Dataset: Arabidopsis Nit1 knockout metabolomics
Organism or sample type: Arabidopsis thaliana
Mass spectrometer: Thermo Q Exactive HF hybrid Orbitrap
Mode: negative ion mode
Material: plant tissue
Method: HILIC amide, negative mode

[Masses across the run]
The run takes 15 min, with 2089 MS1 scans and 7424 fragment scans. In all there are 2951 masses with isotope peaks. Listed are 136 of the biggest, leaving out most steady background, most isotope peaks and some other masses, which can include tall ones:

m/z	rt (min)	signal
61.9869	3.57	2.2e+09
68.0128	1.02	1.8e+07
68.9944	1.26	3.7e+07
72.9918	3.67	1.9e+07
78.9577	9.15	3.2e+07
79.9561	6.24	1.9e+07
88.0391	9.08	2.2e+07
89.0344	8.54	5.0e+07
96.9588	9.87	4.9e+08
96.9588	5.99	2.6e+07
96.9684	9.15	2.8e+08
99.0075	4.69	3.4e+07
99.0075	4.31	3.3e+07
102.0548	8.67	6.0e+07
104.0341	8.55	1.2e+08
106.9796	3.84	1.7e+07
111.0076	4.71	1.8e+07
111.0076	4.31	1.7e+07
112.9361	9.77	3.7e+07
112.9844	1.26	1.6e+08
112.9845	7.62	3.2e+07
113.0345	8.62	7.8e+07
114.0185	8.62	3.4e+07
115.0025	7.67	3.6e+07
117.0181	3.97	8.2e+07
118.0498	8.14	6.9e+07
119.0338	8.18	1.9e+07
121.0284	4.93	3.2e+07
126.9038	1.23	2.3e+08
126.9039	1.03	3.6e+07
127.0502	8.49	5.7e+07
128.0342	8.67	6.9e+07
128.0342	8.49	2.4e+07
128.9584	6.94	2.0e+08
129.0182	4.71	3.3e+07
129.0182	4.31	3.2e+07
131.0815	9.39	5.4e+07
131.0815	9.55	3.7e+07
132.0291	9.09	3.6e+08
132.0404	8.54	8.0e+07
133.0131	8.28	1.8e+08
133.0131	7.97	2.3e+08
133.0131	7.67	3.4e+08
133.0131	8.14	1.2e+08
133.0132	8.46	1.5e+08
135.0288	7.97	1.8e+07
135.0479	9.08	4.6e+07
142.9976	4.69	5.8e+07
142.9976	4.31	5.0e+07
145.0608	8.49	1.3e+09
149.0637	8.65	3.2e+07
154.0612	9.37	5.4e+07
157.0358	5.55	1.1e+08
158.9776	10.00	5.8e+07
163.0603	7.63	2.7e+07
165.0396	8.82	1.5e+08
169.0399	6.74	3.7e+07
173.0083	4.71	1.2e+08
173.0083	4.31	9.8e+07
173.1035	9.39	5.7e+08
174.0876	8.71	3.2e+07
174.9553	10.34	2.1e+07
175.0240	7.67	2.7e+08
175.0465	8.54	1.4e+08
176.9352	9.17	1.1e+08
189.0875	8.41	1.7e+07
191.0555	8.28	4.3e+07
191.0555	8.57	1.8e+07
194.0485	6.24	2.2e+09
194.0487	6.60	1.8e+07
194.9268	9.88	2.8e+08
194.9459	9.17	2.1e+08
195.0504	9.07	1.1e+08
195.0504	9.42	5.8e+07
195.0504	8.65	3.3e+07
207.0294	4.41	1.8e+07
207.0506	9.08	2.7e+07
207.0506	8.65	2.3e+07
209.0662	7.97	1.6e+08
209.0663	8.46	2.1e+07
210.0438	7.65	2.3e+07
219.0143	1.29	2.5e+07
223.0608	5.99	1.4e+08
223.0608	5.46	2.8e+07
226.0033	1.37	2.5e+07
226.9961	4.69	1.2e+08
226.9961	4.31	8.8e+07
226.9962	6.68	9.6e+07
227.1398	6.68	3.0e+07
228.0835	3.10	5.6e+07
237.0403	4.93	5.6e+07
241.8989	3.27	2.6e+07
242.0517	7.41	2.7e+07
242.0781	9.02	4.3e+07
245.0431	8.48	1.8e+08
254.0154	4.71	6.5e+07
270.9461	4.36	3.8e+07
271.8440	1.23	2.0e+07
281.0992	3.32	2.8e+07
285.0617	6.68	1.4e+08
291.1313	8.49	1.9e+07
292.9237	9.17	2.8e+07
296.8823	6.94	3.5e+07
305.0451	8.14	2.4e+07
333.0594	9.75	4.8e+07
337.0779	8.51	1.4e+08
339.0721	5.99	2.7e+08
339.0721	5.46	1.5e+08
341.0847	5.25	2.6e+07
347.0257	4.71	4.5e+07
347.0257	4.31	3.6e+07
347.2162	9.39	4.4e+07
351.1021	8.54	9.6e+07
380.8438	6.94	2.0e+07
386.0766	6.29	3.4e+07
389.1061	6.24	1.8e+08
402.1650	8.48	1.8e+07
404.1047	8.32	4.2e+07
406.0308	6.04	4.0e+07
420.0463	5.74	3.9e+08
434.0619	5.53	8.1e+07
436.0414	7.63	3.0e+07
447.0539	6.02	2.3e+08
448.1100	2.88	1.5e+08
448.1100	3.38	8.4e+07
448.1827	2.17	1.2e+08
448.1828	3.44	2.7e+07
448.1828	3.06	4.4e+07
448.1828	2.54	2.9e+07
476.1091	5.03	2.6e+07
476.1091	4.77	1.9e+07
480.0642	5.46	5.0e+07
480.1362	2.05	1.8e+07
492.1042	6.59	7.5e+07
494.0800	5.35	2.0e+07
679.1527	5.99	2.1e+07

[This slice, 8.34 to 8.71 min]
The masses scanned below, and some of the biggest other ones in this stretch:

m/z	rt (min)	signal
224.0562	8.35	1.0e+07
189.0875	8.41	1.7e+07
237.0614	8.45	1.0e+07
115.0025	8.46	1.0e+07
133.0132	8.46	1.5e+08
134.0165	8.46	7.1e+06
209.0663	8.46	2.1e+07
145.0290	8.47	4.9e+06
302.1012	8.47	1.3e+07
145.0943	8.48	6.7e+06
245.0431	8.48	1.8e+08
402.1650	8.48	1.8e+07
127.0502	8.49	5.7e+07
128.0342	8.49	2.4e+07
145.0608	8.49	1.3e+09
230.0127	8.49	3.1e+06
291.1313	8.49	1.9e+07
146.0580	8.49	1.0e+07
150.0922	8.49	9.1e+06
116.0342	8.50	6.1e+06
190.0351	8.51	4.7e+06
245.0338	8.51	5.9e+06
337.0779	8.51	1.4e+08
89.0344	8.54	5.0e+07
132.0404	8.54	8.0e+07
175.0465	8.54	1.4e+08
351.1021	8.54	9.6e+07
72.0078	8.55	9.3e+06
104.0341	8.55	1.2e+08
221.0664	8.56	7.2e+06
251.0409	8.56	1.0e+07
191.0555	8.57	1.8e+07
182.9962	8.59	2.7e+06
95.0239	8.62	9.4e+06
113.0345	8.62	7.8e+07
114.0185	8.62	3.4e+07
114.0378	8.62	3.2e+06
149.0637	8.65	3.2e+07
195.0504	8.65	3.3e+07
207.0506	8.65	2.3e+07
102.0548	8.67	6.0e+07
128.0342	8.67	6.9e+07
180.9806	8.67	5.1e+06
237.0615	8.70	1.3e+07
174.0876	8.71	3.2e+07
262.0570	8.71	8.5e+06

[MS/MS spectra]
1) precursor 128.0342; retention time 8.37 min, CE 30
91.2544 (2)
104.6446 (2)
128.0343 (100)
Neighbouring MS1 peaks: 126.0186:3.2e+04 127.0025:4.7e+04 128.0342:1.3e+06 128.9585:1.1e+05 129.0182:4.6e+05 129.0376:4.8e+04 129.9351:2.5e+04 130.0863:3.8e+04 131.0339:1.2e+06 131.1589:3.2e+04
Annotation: Ion formula probably C5H6NO3-. This scan alone may not settle the call.

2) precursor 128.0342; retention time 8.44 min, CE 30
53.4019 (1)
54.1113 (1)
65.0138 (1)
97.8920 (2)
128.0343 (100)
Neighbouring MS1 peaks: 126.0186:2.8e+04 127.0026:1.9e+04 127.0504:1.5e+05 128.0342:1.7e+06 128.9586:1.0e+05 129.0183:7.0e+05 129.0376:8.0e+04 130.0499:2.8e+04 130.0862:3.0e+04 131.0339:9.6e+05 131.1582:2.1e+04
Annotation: Ion formula probably C5H6NO3-. This ion alone may not settle the call.

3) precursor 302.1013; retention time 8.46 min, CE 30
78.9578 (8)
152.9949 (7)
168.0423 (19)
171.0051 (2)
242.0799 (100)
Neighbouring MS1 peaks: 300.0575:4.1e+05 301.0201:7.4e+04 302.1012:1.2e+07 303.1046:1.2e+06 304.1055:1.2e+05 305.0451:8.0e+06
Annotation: Ion formula C9H21NO8P-; adduct and structure open.

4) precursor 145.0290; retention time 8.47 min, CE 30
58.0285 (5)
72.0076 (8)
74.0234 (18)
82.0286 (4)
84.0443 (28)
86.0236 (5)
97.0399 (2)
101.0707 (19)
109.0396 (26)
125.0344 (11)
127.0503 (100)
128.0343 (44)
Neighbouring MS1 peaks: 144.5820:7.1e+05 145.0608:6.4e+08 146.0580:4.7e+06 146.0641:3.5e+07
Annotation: Fragments with one fitting formula: 84.0443 C4H6NO-. The spectrum may be mixed.

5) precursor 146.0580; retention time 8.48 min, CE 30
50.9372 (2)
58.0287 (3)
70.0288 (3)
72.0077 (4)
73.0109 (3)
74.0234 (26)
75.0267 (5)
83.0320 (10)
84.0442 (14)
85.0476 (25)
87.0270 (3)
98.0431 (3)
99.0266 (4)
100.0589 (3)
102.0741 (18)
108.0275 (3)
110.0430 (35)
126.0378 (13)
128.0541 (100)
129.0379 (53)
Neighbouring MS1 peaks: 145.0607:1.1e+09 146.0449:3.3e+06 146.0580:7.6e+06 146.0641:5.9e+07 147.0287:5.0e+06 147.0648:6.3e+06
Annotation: Fragments with one fitting formula: 84.0442 C4H6NO-. The spectrum may be mixed.

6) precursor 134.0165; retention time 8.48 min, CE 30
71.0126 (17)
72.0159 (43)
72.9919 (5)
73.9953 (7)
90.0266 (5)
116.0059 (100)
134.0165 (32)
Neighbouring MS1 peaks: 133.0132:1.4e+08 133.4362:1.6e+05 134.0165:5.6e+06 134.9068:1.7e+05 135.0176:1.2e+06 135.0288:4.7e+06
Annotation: Losses from the precursor: H2O to 116.0059.

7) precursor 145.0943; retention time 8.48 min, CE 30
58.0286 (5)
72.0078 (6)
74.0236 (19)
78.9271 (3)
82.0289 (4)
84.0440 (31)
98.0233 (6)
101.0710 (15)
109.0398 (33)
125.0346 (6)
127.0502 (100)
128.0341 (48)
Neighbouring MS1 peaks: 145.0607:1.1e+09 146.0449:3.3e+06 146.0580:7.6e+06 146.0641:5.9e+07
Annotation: Fragments with one fitting formula: 101.0710 C4H9N2O-. The spectrum may be mixed.

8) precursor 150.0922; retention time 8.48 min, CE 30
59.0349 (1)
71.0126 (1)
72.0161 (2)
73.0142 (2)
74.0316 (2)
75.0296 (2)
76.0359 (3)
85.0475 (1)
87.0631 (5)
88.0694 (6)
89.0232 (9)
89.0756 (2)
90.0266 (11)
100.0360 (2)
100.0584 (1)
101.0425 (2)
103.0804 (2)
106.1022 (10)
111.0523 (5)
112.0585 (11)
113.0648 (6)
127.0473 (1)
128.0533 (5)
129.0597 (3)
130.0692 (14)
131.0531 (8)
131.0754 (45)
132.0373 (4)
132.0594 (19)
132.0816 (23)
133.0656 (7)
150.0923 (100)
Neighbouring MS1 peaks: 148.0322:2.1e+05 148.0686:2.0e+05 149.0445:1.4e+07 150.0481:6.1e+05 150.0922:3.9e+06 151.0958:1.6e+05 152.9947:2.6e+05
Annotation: Losses from the precursor: CO2 to 106.1022. Fragments with one fitting formula: 132.0816 C9H10N-.

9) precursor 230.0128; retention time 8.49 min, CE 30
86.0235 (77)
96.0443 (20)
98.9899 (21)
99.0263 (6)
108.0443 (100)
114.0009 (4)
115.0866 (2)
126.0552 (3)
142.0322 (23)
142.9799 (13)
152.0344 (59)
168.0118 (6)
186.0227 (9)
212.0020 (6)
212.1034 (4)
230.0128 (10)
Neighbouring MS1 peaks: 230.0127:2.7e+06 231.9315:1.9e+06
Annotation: C8H8NO5S-; most likely C8H9NO5S as [M-H]-. No structure assigned. Estimated probability 0.98.
Chance of each structure for C8H9NO5S [M-H]-:
O=C(O)C1CSC2(C(=O)O)CCC(=O)N12, p=18%
something else, p=82%

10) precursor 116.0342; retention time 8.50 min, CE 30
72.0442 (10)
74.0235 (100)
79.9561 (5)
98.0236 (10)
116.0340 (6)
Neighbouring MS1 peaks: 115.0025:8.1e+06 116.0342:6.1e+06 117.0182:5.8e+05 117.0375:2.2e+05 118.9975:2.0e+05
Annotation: Losses from the precursor: C2H2O to 74.0235, CO2 to 72.0442. Fragments with one fitting formula: 98.0236 C4H4NO2-, 74.0235 C2H4NO2-, 72.0442 C3H6NO-.

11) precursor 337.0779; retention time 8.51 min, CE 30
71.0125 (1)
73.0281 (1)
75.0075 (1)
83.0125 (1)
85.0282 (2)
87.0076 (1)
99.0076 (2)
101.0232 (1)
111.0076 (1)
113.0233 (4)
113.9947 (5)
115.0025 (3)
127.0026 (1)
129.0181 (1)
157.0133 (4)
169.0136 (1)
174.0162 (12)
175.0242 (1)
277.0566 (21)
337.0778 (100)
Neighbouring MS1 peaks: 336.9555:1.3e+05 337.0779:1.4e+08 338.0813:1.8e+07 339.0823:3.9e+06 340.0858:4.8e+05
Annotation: Losses from the precursor: C6H12O6 to 157.0133. Fragments with one fitting formula: 127.0026 C5H3O4-, 115.0025 C4H3O4-, 113.0233 C5H5O3-, 99.0076 C4H3O3-, 85.0282 C4H5O2-. Tentative formulas, best first: C13H13N4O7- 0.28; C13H21O6S2- 0.12.

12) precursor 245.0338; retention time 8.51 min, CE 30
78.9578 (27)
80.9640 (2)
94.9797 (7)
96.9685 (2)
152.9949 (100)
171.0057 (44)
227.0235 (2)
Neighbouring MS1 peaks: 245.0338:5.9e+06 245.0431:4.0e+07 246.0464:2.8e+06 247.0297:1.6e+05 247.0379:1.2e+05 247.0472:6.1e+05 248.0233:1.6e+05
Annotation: Tentative formulas, best first: C6H15O6P2- 0.68. If right, neutral C6H16O6P2, [M-H]-. The spectrum may be mixed.

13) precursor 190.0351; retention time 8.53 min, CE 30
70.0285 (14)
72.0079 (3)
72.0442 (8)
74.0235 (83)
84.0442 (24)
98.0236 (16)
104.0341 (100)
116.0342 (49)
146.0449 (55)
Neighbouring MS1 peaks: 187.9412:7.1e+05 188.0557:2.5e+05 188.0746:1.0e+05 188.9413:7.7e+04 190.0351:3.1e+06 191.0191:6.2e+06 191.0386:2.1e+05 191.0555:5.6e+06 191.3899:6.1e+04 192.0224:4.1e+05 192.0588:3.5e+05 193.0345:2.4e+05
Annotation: C6H8NO6-; most likely C6H9NO6 as [M-H]-. No structure assigned. Estimated probability 0.99. Class: Carboxylic acids and derivatives.
Chance of each structure for C6H9NO6 [M-H]-:
O=C(O)CC(=O)NC(CO)C(=O)O (in silico), p=20%
something else, p=80%

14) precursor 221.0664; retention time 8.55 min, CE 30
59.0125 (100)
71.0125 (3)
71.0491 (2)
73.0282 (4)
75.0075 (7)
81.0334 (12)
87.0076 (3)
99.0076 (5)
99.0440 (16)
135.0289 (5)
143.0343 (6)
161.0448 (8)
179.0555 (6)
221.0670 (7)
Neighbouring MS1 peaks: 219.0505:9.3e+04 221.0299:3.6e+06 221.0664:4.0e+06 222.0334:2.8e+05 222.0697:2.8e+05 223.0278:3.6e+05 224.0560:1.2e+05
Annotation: C8H13O7-; most likely C8H14O7 as [M-H]-. No structure assigned. Estimated probability 0.99.
Chance of each structure for C8H14O7 [M-H]-:
CC(=O)OC(C)C(O)C(O)C(O)C(=O)O (in silico), p=7%
6-acetyloxy-3,4,5-trihydroxyhexanoic acid, CC(=O)OCC(O)C(O)C(O)CC(=O)O, p=3%
something else, p=90%

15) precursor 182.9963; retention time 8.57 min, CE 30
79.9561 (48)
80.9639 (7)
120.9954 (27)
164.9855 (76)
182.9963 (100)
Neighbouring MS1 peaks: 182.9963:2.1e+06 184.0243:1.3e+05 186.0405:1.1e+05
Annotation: C4H7O6S-; most likely C4H8O6S as [M-H]-. No structure assigned. Estimated probability 0.99.
Chance of each structure for C4H8O6S [M-H]-:
2-hydroxy-4-sulfobutanoic acid, O=C(O)C(O)CCS(=O)(=O)O, p=22%
3-hydroxy-4-sulfobutanoic acid, O=C(O)CC(O)CS(=O)(=O)O, p=4%
O=C(O)CCC(O)S(=O)(=O)O (in silico), p=3%
something else, p=71%

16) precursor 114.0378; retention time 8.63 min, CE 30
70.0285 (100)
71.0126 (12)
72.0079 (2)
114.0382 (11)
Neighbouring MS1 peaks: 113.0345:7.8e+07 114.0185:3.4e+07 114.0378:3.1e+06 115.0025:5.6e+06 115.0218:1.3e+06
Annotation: Unassigned. The spectrum may be mixed.

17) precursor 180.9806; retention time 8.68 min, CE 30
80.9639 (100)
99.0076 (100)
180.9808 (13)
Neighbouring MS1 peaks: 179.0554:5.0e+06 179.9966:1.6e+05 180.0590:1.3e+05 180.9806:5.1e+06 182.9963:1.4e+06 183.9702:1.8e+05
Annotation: Ion formula C4H5O6S-; adduct and structure open. Estimated probability 1.00.

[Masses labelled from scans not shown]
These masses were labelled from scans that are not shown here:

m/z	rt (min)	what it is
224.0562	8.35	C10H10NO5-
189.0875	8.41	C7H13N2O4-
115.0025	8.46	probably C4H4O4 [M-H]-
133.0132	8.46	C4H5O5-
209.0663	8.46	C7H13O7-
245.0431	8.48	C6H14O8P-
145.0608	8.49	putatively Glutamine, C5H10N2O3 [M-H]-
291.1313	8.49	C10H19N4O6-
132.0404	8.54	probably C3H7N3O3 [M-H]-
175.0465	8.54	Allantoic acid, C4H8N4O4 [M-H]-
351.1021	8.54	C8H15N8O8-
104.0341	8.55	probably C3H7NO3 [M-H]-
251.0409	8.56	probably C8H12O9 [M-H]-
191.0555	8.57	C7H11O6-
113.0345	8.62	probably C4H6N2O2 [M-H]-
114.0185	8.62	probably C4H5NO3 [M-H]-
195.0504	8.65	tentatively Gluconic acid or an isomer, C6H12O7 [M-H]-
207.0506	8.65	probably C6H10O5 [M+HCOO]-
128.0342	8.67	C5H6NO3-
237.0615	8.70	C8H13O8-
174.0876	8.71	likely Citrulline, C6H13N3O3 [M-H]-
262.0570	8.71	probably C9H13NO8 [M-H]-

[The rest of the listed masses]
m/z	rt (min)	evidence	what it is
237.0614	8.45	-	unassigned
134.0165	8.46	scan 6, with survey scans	probably an isotope peak of 133.0132
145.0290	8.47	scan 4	unassigned
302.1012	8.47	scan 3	probably C9H21NO8P-
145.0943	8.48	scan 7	unassigned
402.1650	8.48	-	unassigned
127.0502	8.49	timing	probably [M-H-H2O]- of the molecule that gives 145.0608 (putatively Glutamine)
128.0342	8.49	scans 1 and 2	tentatively C5H6NO3-
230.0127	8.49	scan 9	probably C8H9NO5S [M-H]-
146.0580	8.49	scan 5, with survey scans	probably an isotope peak of 145.0608
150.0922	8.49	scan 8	unassigned
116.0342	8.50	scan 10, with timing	probably an in-source fragment of the molecule that gives 190.0351 (C6H9NO6)
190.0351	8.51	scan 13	probably C6H9NO6 [M-H]-
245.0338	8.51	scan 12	unassigned
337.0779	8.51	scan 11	unassigned
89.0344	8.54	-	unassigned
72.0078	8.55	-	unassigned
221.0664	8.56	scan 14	probably C8H14O7 [M-H]-
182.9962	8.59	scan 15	probably C4H8O6S [M-H]-
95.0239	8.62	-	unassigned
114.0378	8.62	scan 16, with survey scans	probably an isotope peak of 113.0345
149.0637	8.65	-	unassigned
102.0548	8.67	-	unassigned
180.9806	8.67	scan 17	C4H5O6S-

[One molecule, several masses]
- At 8.49 min, 2 masses probably come from one molecule, putatively Glutamine (C5H10N2O3): 145.0608 [M-H]- and 127.0502 [M-H-H2O]-.
- At 8.51 min, 2 masses probably come from one molecule, C6H9NO6: 190.0351 [M-H]- and 116.0342 fragment.